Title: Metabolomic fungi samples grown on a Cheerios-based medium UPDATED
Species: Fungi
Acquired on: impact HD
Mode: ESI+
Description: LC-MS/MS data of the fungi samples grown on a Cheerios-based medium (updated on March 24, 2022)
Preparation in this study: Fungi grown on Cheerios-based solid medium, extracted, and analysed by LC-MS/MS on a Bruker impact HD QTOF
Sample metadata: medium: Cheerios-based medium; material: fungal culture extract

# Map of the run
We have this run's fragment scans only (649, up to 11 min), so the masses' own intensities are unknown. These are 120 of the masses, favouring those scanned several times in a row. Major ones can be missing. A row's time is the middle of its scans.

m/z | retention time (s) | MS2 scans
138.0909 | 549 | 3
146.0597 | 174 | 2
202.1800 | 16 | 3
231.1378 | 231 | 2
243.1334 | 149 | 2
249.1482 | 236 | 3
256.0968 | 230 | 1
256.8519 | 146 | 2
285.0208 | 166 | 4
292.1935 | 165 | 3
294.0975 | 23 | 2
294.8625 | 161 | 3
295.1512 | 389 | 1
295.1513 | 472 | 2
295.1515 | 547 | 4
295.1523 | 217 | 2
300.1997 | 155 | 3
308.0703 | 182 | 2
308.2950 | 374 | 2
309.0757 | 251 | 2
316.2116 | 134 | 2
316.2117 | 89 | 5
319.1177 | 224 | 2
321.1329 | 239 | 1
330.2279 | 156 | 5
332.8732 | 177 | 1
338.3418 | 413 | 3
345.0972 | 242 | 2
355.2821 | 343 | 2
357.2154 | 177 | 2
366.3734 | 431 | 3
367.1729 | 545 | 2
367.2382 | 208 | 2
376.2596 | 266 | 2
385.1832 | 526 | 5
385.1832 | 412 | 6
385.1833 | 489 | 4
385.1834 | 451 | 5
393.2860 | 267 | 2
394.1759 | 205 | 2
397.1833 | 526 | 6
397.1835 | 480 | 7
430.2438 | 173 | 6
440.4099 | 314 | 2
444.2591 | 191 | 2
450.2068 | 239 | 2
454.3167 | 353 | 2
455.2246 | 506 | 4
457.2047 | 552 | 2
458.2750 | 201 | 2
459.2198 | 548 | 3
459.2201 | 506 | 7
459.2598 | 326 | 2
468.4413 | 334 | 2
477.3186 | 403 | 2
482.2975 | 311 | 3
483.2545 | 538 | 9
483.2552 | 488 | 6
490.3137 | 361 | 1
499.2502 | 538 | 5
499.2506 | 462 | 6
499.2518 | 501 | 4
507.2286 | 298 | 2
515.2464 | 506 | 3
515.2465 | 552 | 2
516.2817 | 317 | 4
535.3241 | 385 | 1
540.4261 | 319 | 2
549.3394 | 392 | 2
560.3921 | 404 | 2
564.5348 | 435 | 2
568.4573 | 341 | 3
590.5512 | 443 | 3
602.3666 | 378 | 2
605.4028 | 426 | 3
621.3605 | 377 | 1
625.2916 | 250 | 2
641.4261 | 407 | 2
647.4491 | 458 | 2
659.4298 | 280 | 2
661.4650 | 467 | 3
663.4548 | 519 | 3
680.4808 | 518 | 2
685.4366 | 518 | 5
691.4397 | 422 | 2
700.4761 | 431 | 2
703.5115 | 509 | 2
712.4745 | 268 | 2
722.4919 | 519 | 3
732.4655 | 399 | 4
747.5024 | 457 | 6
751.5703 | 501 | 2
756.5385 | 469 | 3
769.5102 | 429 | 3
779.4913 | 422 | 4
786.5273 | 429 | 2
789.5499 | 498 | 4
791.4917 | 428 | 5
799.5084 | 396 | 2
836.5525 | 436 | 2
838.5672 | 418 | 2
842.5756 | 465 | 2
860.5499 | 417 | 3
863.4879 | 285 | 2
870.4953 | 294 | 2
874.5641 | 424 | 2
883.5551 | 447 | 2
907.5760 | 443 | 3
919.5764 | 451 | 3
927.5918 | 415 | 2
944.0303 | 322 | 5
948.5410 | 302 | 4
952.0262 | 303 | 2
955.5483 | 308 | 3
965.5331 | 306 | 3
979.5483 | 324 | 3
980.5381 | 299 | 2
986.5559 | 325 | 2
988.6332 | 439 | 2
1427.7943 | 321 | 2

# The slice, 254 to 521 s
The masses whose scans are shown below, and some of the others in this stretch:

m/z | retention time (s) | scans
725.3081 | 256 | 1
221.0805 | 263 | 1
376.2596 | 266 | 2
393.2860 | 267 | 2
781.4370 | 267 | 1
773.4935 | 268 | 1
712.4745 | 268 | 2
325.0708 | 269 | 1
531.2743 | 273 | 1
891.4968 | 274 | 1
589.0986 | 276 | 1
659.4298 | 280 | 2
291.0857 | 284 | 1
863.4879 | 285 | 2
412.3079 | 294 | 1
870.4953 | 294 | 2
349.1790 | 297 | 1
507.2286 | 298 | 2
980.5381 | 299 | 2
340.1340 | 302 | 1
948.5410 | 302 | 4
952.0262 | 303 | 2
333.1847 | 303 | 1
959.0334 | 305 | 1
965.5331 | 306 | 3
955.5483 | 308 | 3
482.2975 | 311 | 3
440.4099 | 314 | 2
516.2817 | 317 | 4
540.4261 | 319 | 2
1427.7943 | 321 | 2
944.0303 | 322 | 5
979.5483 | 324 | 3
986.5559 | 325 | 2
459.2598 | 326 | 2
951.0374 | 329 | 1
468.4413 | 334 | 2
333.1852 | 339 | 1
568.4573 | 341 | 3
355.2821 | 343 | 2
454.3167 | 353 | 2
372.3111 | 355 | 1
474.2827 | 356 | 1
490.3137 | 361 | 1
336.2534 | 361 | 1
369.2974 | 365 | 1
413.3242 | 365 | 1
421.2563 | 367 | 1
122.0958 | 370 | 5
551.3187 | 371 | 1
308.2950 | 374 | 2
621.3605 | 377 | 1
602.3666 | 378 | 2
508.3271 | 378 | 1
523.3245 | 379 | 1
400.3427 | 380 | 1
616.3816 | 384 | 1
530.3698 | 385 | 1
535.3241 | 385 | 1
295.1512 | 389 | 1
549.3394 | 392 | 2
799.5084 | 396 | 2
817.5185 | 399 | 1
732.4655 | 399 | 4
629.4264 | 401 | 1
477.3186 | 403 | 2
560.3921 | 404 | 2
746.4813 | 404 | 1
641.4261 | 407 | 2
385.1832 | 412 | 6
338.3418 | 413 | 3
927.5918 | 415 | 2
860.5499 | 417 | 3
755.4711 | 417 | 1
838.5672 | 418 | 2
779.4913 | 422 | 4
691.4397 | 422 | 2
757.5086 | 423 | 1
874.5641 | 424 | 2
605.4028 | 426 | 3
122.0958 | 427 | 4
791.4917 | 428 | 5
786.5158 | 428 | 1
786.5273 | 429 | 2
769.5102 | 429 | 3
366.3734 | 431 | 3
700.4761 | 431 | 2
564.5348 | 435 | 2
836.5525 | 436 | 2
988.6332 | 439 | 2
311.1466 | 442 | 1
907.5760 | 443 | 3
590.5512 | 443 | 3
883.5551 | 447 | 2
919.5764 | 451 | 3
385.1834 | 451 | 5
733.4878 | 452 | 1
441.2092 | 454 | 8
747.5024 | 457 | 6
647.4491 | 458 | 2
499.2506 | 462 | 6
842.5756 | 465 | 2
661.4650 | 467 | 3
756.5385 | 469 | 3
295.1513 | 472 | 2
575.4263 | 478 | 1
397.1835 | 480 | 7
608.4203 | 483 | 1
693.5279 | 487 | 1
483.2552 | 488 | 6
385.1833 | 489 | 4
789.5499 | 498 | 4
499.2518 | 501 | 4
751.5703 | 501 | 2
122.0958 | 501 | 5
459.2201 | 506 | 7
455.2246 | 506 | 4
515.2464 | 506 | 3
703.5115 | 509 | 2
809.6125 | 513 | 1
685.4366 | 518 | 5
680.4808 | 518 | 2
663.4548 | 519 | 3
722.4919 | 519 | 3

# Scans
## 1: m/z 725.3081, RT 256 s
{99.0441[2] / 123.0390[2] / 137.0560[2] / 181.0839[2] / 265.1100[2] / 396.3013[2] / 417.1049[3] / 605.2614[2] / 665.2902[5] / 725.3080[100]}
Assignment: Low-mass fragments fit 99.0441 C5H7O2+.

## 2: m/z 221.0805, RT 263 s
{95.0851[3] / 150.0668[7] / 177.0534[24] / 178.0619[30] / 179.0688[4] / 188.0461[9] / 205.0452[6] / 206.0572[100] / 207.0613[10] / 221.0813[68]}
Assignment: Likely Eugenitin, COc1cc2oc(C)cc(=O)c2c(O)c1C or a close isomer (C12H12O4, [M+H]+). Confidence 0.77. Likely class: Benzopyrans.
Fragment ions: m/z 221.0813 C12H13O4+ precursor; m/z 206.0572 C11H10O4+•; m/z 179.0688 C10H11O3+ loss of C2H2O; m/z 178.0619 C10H10O3+•; m/z 177.0534 C10H9O3+ loss of C2H4O
Ranked candidates for C12H12O4 [M+H]+: Eugenitin, COc1cc2oc(C)cc(=O)c2c(O)c1C (36%); 2,6-dimethyl-5-methoxyl-7-hydroxylchromone, COc1c(C)c(O)cc2oc(C)cc(=O)c12 (6%); Isoeugenitin, COc1cc(O)c2c(=O)cc(C)oc2c1C (4%); other (54%)

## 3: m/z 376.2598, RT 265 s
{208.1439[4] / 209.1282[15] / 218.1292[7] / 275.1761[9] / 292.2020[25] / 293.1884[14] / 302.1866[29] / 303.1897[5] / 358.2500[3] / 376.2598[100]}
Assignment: Composition C21H34N3O3+; not identified further. Confidence 0.94. Likely class: Benzene and substituted derivatives.
Fragment ions: m/z 376.2598 C21H34N3O3+ precursor; m/z 302.1866 C19H26O3+•; m/z 292.2020 C16H26N3O2+ loss of C5H8O; m/z 209.1282 C11H17N2O2+; m/z 208.1439 C11H18N3O+

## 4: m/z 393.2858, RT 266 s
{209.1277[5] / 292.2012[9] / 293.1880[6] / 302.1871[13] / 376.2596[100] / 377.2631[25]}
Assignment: [M+NH4]+ of C21H33N3O3; best candidate, uncertain: CC(C)(C)C(=O)Nc1cc(NC(=O)C(C)(C)C)cc(NC(=O)C(C)(C)C)c1. Confidence 0.67. Likely class: Benzene and substituted derivatives.
Fragment ions: m/z 376.2596 C21H34N3O3+ loss of NH3; m/z 302.1871 C19H26O3+•; m/z 292.2012 C16H26N3O2+; m/z 209.1277 C11H17N2O2+
Ranked candidates for C21H33N3O3 [M+NH4]+: CC(C)(C)C(=O)Nc1cc(NC(=O)C(C)(C)C)cc(NC(=O)C(C)(C)C)c1 (67%); N-[3,5-bis(2-methylbutanoylamino)phenyl]-2-methylbutanamide, CCC(C)C(=O)Nc1cc(NC(=O)C(C)CC)cc(NC(=O)C(C)CC)c1 (5%); other (28%)

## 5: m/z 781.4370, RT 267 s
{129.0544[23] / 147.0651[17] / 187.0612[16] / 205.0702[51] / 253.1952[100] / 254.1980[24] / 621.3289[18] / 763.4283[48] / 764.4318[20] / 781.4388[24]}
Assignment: Likely formula C41H64O14 ([M+H]+, ion C41H65O14+). Confidence 0.94. Likely class: Steroids and steroid derivatives.
Fragment ions: m/z 781.4388 C41H65O14+ precursor; m/z 253.1952 C19H25+; m/z 205.0702 C8H13O6+; m/z 147.0651 C6H11O4+; m/z 129.0544 C6H9O3+

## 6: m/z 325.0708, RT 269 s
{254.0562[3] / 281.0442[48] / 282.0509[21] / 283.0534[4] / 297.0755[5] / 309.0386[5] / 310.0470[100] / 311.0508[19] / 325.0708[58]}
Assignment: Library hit: Sterigmatocystin; C18H12O6; [M+H]+; COc1cc2c(c3oc4cccc(O)c4c(=O)c13)C1C=COC1O2. Compound class: Phenylpropanoids and polyketides > Sterigmatocystins.
Fragment ions: m/z 325.0708 C18H13O6+ precursor; m/z 310.0470 C17H10O6+•; m/z 309.0386 C17H9O6+ loss of CH4; m/z 297.0755 C17H13O5+ loss of CO; m/z 282.0509 C16H10O5+•; m/z 281.0442 C16H9O5+ loss of C2H4O

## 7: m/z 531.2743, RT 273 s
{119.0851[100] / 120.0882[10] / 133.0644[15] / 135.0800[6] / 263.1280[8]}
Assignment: Low-mass fragments fit 135.0800 C9H11O+, 119.0851 C9H11+.

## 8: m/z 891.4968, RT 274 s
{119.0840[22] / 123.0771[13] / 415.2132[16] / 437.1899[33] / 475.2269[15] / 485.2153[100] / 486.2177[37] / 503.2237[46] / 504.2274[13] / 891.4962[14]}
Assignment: Tentatively CCCCCC=CC=CC(O)CCCCCCCC(=O)NC(CCC(N)=O)C(=O)NC1C(=O)NCCC(=O)NC(Cc2c[nH]c3ccccc23)C(=O)NC(CO)C(=O)NCC(=O)OC1C or a related isomer (C46H68N8O11, [M+H-H2O]+). Confidence 0.68. Likely class: Peptidomimetics.
Fragment ions: m/z 891.4962 C46H67N8O10+ precursor; m/z 503.2237 C23H31N6O7+; m/z 485.2153 C27H33O8+; m/z 415.2132 C13H31N6O9+

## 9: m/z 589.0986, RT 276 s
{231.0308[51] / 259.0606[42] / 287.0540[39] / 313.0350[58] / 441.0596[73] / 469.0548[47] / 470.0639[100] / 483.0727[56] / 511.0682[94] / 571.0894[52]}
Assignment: Composition C30H21O13+; not identified further.

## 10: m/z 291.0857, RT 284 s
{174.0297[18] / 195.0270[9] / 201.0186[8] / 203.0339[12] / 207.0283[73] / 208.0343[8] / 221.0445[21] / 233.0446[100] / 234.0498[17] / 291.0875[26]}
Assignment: Likely formula C15H14O6 ([M+H]+, ion C15H15O6+). Confidence 0.95.
Fragment ions: m/z 291.0875 C15H15O6+ precursor; m/z 233.0446 C12H9O5+ loss of C3H6O; m/z 221.0445 C11H9O5+ loss of C4H6O; m/z 207.0283 C10H7O5+ loss of C5H8O; m/z 203.0339 C11H7O4+ loss of C4H8O2; m/z 174.0297 C10H6O3+•

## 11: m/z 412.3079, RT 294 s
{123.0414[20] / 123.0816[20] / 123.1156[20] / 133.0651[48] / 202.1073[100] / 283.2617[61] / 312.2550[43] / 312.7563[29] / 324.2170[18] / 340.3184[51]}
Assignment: No confident match or formula.

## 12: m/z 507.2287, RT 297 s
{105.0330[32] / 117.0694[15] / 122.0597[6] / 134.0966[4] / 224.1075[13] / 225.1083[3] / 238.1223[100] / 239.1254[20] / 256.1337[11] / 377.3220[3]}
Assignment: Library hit: Asperphenamate; C32H30N2O4; [M+H]+; O(CC(Cc1ccccc1)NC(=O)c1ccccc1)C(=O)C(Cc1ccccc1)NC(=O)c1ccccc1. Compound class: Organic acids and derivatives > Carboxylic acids and derivatives.
Fragment ions: m/z 238.1223 C16H16NO+; m/z 134.0966 C9H12N+; m/z 122.0597 C7H8NO+; m/z 117.0694 C9H9+; m/z 105.0330 C7H5O+ benzoyl

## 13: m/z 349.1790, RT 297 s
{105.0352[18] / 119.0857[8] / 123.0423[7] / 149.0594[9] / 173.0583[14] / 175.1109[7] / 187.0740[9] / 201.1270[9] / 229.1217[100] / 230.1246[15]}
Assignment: No confident match or formula.

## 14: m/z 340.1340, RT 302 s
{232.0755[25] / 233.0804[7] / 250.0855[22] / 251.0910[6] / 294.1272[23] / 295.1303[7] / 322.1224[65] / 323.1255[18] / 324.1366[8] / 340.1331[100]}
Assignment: Tentative formulas, best first: C23H18NO2+ 0.77. If right, neutral C23H17NO2, [M+H]+. Assuming C23H18NO2+: fragments: 322.1224 C23H16NO+, 294.1272 C22H16N+, 250.0855 C16H12NO2+, 232.0755 C16H10NO+. Precursor loses H2O to 322.1224, CH2O2 to 294.1272.

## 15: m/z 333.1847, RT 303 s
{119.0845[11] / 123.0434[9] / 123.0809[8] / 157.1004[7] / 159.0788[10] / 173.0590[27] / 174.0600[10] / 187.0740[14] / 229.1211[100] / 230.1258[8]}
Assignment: Ion formula probably C23H25O2+. Confidence 0.79.
Fragment ions: m/z 229.1211 C15H17O2+; m/z 187.0740 C12H11O2+; m/z 173.0590 C11H9O2+; m/z 157.1004 C12H13+; m/z 119.0845 C9H11+

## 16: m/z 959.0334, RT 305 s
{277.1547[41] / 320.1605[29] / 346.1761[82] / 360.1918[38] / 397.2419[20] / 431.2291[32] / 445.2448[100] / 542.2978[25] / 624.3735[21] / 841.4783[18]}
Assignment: Unassigned.

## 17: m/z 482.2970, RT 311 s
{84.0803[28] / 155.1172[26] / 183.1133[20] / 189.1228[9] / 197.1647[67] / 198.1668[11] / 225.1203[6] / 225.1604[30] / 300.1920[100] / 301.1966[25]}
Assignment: Likely formula C23H39N5O6 ([M+H]+, ion C23H40N5O6+). Confidence 0.90.
Fragment ions: m/z 197.1647 C11H21N2O+; m/z 189.1228 C8H17N2O3+; m/z 183.1133 C9H15N2O2+; m/z 155.1172 C8H15N2O+; m/z 84.0803 C5H10N+

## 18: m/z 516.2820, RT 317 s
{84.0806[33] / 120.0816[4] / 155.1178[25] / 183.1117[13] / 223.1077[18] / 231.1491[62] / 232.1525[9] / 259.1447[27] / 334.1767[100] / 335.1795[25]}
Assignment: Likely formula C26H37N5O6 ([M+H]+, ion C26H38N5O6+). Confidence 0.90.
Fragment ions: m/z 334.1767 C19H26O5+•; m/z 231.1491 C14H19N2O+; m/z 223.1077 C11H15N2O3+; m/z 183.1117 C9H15N2O2+; m/z 155.1178 C8H15N2O+; m/z 84.0806 C5H10N+

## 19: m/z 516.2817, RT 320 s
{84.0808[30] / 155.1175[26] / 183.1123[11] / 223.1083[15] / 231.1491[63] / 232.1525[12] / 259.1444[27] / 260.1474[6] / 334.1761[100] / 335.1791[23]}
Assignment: Likely formula C26H37N5O6 ([M+H]+, ion C26H38N5O6+). Confidence 0.90.
Fragment ions: m/z 334.1761 C17H24N3O4+; m/z 231.1491 C14H19N2O+; m/z 183.1123 C9H15N2O2+; m/z 155.1175 C8H15N2O+; m/z 84.0808 C5H10N+

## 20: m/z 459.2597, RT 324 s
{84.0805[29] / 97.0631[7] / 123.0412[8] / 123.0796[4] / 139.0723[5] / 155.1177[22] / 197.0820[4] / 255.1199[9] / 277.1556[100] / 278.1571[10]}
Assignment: Likely formula C24H34N4O5 ([M+H]+, ion C24H35N4O5+). Confidence 0.92.
Fragment ions: m/z 277.1556 C18H19N3+•; m/z 197.0820 C11H9N4+; m/z 155.1177 C8H15N2O+; m/z 84.0805 C5H10N+

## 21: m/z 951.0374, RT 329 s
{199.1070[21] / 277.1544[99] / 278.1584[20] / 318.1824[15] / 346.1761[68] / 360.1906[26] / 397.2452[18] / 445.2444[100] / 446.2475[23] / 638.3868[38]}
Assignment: No annotation.

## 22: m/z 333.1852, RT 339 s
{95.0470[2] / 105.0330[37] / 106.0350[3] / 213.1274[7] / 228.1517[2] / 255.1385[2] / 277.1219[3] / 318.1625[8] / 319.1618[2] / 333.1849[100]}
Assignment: Composition C23H25O2+; not identified further. Confidence 0.93.
Fragment ions: m/z 333.1849 C23H25O2+ precursor; m/z 277.1219 C19H17O2+ loss of C4H8; m/z 213.1274 C15H17O+; m/z 105.0330 C7H5O+

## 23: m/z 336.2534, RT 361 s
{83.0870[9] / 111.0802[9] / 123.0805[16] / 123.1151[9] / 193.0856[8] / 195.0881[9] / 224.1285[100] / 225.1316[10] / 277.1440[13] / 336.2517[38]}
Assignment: Composition C20H34NO3+; not identified further. Confidence 0.98.
Fragment ions: m/z 336.2517 C20H34NO3+ precursor; m/z 224.1285 C12H18NO3+; m/z 193.0856 C11H13O3+; m/z 111.0802 C7H11O+

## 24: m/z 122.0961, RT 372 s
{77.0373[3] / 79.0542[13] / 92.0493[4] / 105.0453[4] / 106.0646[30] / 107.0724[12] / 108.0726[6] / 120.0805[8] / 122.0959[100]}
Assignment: Composition C8H12N+; not identified further. Confidence 0.92.
Fragment ions: m/z 122.0959 C8H12N+ precursor; m/z 107.0724 C7H9N+•; m/z 106.0646 C7H8N+ loss of CH4; m/z 92.0493 C6H6N+ loss of C2H6; m/z 79.0542 C6H7+ loss of C2H5N

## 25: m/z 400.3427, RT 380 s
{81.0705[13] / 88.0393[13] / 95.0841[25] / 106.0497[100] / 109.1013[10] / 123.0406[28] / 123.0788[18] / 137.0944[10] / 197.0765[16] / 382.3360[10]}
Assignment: Composition C23H46NO4+; not identified further. Confidence 1.00.
Fragment ions: m/z 109.1013 C8H13+; m/z 106.0497 C3H8NO3+; m/z 88.0393 C3H6NO2+; m/z 81.0705 C6H9+

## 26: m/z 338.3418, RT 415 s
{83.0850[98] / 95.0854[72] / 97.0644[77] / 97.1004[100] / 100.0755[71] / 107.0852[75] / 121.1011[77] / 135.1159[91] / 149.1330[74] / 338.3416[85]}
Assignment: Likely formula C22H43NO ([M+H]+, ion C22H44NO+). Confidence 0.95. Likely class: Fatty Acyls.
Fragment ions: m/z 338.3416 C22H44NO+ precursor; m/z 149.1330 C11H17+; m/z 135.1159 C10H15+; m/z 121.1011 C9H13+; m/z 107.0852 C8H11+; m/z 100.0755 C5H10NO+; m/z 97.1004 C7H13+; m/z 97.0644 C6H9O+; m/z 95.0854 C7H11+; m/z 83.0850 C6H11+

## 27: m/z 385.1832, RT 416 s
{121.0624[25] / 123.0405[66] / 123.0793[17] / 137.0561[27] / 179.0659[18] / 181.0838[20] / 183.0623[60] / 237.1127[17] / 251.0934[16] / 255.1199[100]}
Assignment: Unassigned.

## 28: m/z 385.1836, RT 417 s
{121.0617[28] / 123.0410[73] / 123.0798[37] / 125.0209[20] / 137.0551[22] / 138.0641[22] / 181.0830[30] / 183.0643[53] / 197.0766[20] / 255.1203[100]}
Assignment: Tentative formulas, best first: C17H30NaO8+ 0.19.

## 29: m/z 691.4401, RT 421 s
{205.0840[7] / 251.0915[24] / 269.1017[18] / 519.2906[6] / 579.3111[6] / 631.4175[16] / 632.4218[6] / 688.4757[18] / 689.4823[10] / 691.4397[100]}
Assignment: Likely formula C37H64O10 ([M+Na]+, ion C37H64NaO10+). Confidence 0.76.
Fragment ions: m/z 691.4397 C37H64NaO10+ precursor; m/z 579.3111 C29H48NaO10+; m/z 519.2906 C27H44NaO8+; m/z 269.1017 C13H17O6+; m/z 251.0915 C13H15O5+

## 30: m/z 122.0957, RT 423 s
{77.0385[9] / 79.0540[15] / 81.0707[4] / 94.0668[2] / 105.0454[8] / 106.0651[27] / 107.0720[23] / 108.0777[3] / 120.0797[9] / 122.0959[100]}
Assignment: Likely formula C8H11N ([M+H]+, ion C8H12N+). Confidence 0.89.
Fragment ions: m/z 122.0959 C8H12N+ precursor; m/z 107.0720 C7H9N+•; m/z 106.0651 C7H8N+ loss of CH4; m/z 79.0540 C6H7+ loss of C2H5N; m/z 77.0385 C6H5+ loss of C2H7N
Ranked candidates for C8H11N [M+H]+: 2,4,6-Trimethylpyridine, Cc1cc(C)nc(C)c1 (21%); 3,5-Xylidine, Cc1cc(C)cc(N)c1 (4%); 2,3-Xylidine, Cc1cccc(N)c1C (3%); 2,4-Dimethylaniline, Cc1ccc(N)c(C)c1 (3%); other (69%)

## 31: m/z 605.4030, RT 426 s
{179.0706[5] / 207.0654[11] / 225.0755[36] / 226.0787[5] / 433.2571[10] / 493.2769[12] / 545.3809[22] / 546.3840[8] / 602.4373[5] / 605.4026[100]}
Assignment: Ion formula probably C33H58NaO8+. Confidence 0.58.
Fragment ions: m/z 605.4026 C33H58NaO8+ precursor; m/z 545.3809 C31H54NaO6+ loss of C2H4O2; m/z 493.2769 C25H42NaO8+; m/z 225.0755 C11H13O5+; m/z 207.0654 C11H11O4+; m/z 179.0706 C10H11O3+

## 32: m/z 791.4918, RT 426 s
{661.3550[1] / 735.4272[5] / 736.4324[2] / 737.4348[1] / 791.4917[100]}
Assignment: Ion formula probably C42H72NaO12+. A better scan would help confirm this. Confidence 0.75.
Fragment ions: m/z 791.4917 C42H72NaO12+ precursor; m/z 735.4272 C38H64NaO12+ loss of C4H8; m/z 661.3550 C34H54NaO11+

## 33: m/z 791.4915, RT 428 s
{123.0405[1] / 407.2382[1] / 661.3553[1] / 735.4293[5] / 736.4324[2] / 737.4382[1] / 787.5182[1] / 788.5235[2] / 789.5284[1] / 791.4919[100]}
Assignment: Ion formula probably C42H72NaO12+. A better scan would help confirm this. Confidence 0.75.
Fragment ions: m/z 791.4919 C42H72NaO12+ precursor; m/z 735.4293 C38H64NaO12+ loss of C4H8; m/z 661.3553 C34H54NaO11+; m/z 407.2382 C21H36NaO6+

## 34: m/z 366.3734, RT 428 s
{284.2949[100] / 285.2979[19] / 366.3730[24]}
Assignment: Tentatively N-cyclohexyloctadecanamide, CCCCCCCCCCCCCCCCCC(=O)NC1CCCCC1 or a related isomer (C24H47NO, [M+H]+). Confidence 0.66.
Fragment ions: m/z 366.3730 C24H48NO+ precursor; m/z 284.2949 C18H38NO+ loss of C6H10

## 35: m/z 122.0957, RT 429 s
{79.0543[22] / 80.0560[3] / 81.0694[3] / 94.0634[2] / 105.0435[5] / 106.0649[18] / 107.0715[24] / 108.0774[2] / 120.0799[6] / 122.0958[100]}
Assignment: Low-mass fragments fit 120.0799 C8H10N+, 106.0649 C7H8N+, 81.0694 C6H9+, 79.0543 C6H7+. Commonly read as 120.0799 (phenylalanine immonium), though other structures fit.

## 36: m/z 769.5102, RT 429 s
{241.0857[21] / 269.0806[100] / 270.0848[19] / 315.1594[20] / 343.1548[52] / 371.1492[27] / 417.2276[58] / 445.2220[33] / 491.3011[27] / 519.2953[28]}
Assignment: Ion formula probably C42H73O12+. Another ion of the same compound would help confirm this.

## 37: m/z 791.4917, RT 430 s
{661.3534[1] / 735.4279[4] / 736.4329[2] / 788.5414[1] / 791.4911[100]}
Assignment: Ion formula probably C42H72NaO12+. A better scan would help confirm this. Confidence 0.75.
Fragment ions: m/z 791.4911 C42H72NaO12+ precursor; m/z 735.4279 C38H64NaO12+ loss of C4H8; m/z 661.3534 C34H54NaO11+

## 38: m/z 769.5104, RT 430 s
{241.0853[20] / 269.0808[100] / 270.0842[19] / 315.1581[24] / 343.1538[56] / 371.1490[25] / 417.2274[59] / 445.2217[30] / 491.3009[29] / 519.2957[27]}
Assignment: Ion formula probably C42H73O12+. Another ion of the same compound would help confirm this. Confidence 0.72.
Fragment ions: m/z 371.1490 C21H23O6+; m/z 343.1538 C20H23O5+; m/z 315.1581 C19H23O4+; m/z 269.0808 C16H13O4+; m/z 241.0853 C15H13O3+

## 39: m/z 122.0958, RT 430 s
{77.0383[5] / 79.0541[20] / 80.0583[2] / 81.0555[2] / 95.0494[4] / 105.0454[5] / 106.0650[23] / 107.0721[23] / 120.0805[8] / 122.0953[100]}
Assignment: Likely formula C8H11N ([M+H]+, ion C8H12N+). Confidence 0.89.
Fragment ions: m/z 122.0953 C8H12N+ precursor; m/z 107.0721 C7H9N+•; m/z 106.0650 C7H8N+ loss of CH4; m/z 79.0541 C6H7+ loss of C2H5N; m/z 77.0383 C6H5+ loss of C2H7N
Ranked candidates for C8H11N [M+H]+: 2,4,6-Trimethylpyridine, Cc1cc(C)nc(C)c1 (21%); 3,5-Xylidine, Cc1cc(C)cc(N)c1 (4%); 2,3-Xylidine, Cc1cccc(N)c1C (3%); 2,4-Dimethylaniline, Cc1ccc(N)c(C)c1 (3%); other (69%)

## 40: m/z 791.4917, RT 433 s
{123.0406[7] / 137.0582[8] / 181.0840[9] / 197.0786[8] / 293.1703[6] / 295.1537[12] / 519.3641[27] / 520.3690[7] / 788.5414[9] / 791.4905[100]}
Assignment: Ion formula probably C42H72NaO12+. A better scan would help confirm this. Confidence 0.75.
Fragment ions: m/z 791.4905 C42H72NaO12+ precursor; m/z 519.3641 C29H52NaO6+; m/z 295.1537 C16H23O5+; m/z 197.0786 C8H14NaO4+

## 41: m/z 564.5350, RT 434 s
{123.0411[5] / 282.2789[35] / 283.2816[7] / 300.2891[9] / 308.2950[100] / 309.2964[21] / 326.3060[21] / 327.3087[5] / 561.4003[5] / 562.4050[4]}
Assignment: Likely formula C36H69NO3 ([M+H]+, ion C36H70NO3+).

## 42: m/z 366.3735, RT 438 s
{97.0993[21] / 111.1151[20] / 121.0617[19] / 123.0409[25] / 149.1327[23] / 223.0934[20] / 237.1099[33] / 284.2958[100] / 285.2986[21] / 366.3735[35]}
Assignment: Ion formula probably C24H48NO+. A better scan would help confirm this.

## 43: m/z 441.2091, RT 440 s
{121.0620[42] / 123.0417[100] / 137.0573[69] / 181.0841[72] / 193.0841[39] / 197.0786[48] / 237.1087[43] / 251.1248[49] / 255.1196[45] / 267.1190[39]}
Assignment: Likely formula C20H34O9 ([M+Na]+, ion C20H34NaO9+). A better scan would help confirm this. Confidence 0.81.
Fragment ions: m/z 267.1190 C12H20NaO5+; m/z 255.1196 C11H20NaO5+; m/z 251.1248 C12H20NaO4+; m/z 237.1087 C11H18NaO4+; m/z 197.0786 C8H14NaO4+; m/z 137.0573 C6H10NaO2+; m/z 121.0620 C6H10NaO+

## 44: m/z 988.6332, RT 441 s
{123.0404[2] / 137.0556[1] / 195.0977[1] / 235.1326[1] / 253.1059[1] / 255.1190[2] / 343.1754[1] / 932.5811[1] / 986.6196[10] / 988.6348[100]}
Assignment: No annotation.

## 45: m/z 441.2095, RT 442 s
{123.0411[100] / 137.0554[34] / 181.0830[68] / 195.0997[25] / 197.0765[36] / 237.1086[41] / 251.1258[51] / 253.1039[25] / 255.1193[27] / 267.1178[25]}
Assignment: Likely formula C20H34O9 ([M+Na]+, ion C20H34NaO9+). A better scan would help confirm this. Confidence 0.81.
Fragment ions: m/z 255.1193 C11H20NaO5+; m/z 253.1039 C11H18NaO5+; m/z 237.1086 C11H18NaO4+; m/z 181.0830 C8H14NaO3+

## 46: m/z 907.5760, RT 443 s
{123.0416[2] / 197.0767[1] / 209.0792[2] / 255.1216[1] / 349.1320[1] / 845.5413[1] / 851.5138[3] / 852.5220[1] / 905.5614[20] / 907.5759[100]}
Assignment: Ion formula probably C48H84NaO14+. A better scan would help confirm this.

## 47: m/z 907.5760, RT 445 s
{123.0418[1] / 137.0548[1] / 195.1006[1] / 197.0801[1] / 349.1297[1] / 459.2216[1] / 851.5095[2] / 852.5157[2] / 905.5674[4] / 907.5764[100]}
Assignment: Ion formula probably C48H84NaO14+. Confidence 0.58.
Fragment ions: m/z 907.5764 C48H84NaO14+ precursor; m/z 852.5157 C44H77NaO14+•; m/z 851.5095 C44H76NaO14+ loss of C4H8; m/z 459.2216 C22H35O10+; m/z 197.0801 C10H13O4+; m/z 195.1006 C11H15O3+
Ranked candidates for C48H84O14 [M+Na]+: CCC1OC(C2(C)CC(C)C(O)(C3(C)CCC(C(OC)C4(O)OC(CC5(O)OC(C(C)C(O)CC6CCC(C)C(C(C)C(=O)O)O6)CCC5C)C(C)CC4C)O3)O2)CCC1(C)O (22%); Alborixin, CCC1OC(C2(C)CC(C)C(O)(C3(C)CCC(C(O)C4(O)OC(CC5(O)OC(C(C)C(O)CC6OC(C(C)C(=O)O)C(C)CC6C)CCC5C)C(C)CC4C)O3)O2)CCC1(C)O (10%); other (68%)

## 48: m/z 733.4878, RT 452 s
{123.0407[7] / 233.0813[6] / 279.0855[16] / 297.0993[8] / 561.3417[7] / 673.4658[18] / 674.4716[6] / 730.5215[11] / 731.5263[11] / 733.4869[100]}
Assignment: Precursor loses C2H4O2 to 673.4658.

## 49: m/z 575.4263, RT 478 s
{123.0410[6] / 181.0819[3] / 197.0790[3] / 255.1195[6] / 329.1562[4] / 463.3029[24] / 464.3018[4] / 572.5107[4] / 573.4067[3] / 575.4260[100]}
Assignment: No annotation.

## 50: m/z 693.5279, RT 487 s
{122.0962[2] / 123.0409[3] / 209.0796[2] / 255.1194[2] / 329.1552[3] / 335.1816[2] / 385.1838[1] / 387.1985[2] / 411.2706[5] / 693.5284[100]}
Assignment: Low-mass fragments fit 122.0962 C8H12N+.

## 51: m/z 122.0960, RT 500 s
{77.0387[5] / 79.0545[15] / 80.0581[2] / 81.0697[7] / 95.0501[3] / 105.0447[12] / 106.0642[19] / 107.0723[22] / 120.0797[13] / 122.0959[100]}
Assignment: Composition C8H12N+; not identified further. Confidence 0.92.
Fragment ions: m/z 122.0959 C8H12N+ precursor; m/z 107.0723 C7H9N+•; m/z 106.0642 C7H8N+ loss of CH4; m/z 81.0697 C6H9+ loss of C2H3N; m/z 79.0545 C6H7+ loss of C2H5N; m/z 77.0387 C6H5+ loss of C2H7N

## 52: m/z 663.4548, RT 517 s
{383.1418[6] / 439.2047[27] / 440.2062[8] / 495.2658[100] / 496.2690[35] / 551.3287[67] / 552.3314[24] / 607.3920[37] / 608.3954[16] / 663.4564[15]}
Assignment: C42H63O4P, seen as [M+H]+. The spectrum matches Tris(2,4-di-tert-butylphenyl)phosphate, CC(C)(C)c1ccc(OP(=O)(Oc2ccc(C(C)(C)C)cc2C(C)(C)C)Oc2ccc(C(C)(C)C)cc2C(C)(C)C)c(C(C)(C)C)c1 (MSI level 2). Class: Organic acids and derivatives > Organic phosphoric acids and derivatives.
Fragment ions: m/z 663.4564 C42H64O4P+ precursor; m/z 551.3287 C34H48O4P+; m/z 495.2658 C30H40O4P+

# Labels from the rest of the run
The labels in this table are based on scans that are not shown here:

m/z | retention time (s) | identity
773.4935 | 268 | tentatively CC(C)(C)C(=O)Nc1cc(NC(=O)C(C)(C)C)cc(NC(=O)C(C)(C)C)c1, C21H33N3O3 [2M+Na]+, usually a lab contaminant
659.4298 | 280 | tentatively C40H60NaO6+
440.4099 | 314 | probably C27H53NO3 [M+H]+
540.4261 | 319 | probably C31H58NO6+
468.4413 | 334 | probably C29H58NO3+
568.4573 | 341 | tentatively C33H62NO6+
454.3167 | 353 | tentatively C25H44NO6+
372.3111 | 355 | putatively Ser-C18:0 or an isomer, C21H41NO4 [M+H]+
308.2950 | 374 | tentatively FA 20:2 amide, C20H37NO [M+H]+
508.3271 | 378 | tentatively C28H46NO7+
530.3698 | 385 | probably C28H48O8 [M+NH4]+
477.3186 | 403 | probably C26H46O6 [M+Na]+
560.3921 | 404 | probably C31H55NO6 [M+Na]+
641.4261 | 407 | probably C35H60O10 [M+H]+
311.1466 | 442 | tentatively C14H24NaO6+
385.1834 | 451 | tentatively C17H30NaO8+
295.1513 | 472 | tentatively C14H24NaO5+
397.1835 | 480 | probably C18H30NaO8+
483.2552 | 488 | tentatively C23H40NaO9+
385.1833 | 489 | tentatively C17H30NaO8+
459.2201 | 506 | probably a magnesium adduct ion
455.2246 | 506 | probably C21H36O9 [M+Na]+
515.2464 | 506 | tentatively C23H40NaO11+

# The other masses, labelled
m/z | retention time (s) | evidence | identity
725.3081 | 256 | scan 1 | unknown
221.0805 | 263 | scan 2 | likely Eugenitin or an isomer, C12H12O4 [M+H]+
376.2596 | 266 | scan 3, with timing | probably [M+H]+ of the molecule that gives 393.2860 (C21H33N3O3), usually a lab contaminant
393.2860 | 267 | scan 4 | tentatively CC(C)(C)C(=O)Nc1cc(NC(=O)C(C)(C)C)cc(NC(=O)C(C)(C)C)c1, C21H33N3O3 [M+NH4]+, usually a lab contaminant
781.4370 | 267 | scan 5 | probably C41H64O14 [M+H]+
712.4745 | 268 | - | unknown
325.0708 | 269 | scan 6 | putatively Sterigmatocystin, C18H12O6 [M+H]+
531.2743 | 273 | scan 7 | unknown
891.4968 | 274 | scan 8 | tentatively CCCCCC=CC=CC(O)CCCCCCCC(=O)NC(CCC(N)=O)C(=O)NC1C(=O)NCCC(=O)NC(Cc2c[nH]c3ccccc23)C(=O)NC(CO)C(=O)NCC(=O)OC1C or an isomer, C46H68N8O11 [M+H-H2O]+
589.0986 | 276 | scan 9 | probably C30H21O13+
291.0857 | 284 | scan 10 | probably C15H14O6 [M+H]+
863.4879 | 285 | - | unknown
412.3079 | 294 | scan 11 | unknown
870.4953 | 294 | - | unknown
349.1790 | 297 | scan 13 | unknown
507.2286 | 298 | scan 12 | putatively Asperphenamate, C32H30N2O4 [M+H]+
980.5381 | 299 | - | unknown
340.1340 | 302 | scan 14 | unknown
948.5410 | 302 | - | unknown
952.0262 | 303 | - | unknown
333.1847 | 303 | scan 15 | tentatively C23H25O2+
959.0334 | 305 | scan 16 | unknown
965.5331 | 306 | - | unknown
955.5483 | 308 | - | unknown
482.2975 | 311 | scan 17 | probably C23H39N5O6 [M+H]+
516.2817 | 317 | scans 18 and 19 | probably C26H37N5O6 [M+H]+
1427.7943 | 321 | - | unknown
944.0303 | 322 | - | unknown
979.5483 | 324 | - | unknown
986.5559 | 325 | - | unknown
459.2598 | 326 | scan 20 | probably C24H34N4O5 [M+H]+
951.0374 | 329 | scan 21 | unknown
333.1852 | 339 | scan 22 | C23H25O2+
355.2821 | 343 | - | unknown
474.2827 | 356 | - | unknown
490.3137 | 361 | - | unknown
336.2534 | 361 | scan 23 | C20H34NO3+
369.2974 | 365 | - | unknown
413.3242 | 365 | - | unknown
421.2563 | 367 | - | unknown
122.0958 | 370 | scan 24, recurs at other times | C8H12N+ (perhaps background, or a peak's tail)
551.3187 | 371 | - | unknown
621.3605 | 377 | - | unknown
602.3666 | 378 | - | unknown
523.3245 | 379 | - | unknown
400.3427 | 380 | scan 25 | C23H46NO4+
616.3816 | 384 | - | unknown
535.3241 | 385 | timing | probably [M+Na]+ of the molecule that gives 530.3698 (C28H48O8)
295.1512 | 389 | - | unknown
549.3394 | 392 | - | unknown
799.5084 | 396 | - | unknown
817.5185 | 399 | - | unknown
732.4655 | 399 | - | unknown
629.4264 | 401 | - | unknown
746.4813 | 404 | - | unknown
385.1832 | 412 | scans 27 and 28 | unknown
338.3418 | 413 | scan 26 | probably C22H43NO [M+H]+
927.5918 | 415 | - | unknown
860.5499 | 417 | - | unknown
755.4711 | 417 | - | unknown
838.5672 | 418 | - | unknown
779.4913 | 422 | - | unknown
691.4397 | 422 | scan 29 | probably C37H64O10 [M+Na]+
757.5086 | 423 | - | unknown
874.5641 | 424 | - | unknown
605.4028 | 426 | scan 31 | tentatively C33H58NaO8+
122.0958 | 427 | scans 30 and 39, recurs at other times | probably C8H11N [M+H]+ (perhaps background, or a peak's tail)
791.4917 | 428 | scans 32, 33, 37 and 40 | tentatively C42H72NaO12+
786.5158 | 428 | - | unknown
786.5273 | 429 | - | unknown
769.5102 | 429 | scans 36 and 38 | tentatively C42H73O12+
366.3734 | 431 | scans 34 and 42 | tentatively N-cyclohexyloctadecanamide or an isomer, C24H47NO [M+H]+, usually a lab contaminant
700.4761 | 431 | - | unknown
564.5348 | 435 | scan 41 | probably C36H69NO3 [M+H]+
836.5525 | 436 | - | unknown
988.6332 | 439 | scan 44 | unknown
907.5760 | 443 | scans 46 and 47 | tentatively C48H84NaO14+
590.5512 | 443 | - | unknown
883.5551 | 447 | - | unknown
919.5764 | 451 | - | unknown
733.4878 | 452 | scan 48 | unknown
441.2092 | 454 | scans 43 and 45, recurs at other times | probably C20H34O9 [M+Na]+ (perhaps background, or a peak's tail)
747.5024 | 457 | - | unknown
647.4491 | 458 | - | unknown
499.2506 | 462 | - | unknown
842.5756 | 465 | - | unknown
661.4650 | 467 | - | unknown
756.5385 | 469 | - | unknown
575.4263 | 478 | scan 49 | unknown
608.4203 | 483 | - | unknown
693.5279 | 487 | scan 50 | unknown
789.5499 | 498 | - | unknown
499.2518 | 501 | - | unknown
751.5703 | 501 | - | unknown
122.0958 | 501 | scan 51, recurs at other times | C8H12N+ (perhaps background, or a peak's tail)
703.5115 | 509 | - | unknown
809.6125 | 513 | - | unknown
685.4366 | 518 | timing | probably [M+Na]+ of the molecule that gives 663.4548 (putatively Tris(2,4-di-tert-butylphenyl)phosphate), usually a lab contaminant
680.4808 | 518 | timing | probably [M+NH4]+ of the molecule that gives 663.4548 (putatively Tris(2,4-di-tert-butylphenyl)phosphate), usually a lab contaminant
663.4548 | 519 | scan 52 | putatively Tris(2,4-di-tert-butylphenyl)phosphate, C42H63O4P [M+H]+, usually a lab contaminant
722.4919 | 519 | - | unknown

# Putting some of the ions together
- At 267 s, 2 masses probably come from one molecule, tentatively CC(C)(C)C(=O)Nc1cc(NC(=O)C(C)(C)C)cc(NC(=O)C(C)(C)C)c1 (C21H33N3O3), usually a lab contaminant: 393.2860 [M+NH4]+ and 376.2596 [M+H]+.
- At 385 s, 2 masses probably come from one molecule, C28H48O8: 530.3698 [M+NH4]+ and 535.3241 [M+Na]+.
- At 519 s, 3 masses probably come from one molecule, putatively Tris(2,4-di-tert-butylphenyl)phosphate (C42H63O4P), usually a lab contaminant: 663.4548 [M+H]+, 685.4366 [M+Na]+ and 680.4808 [M+NH4]+.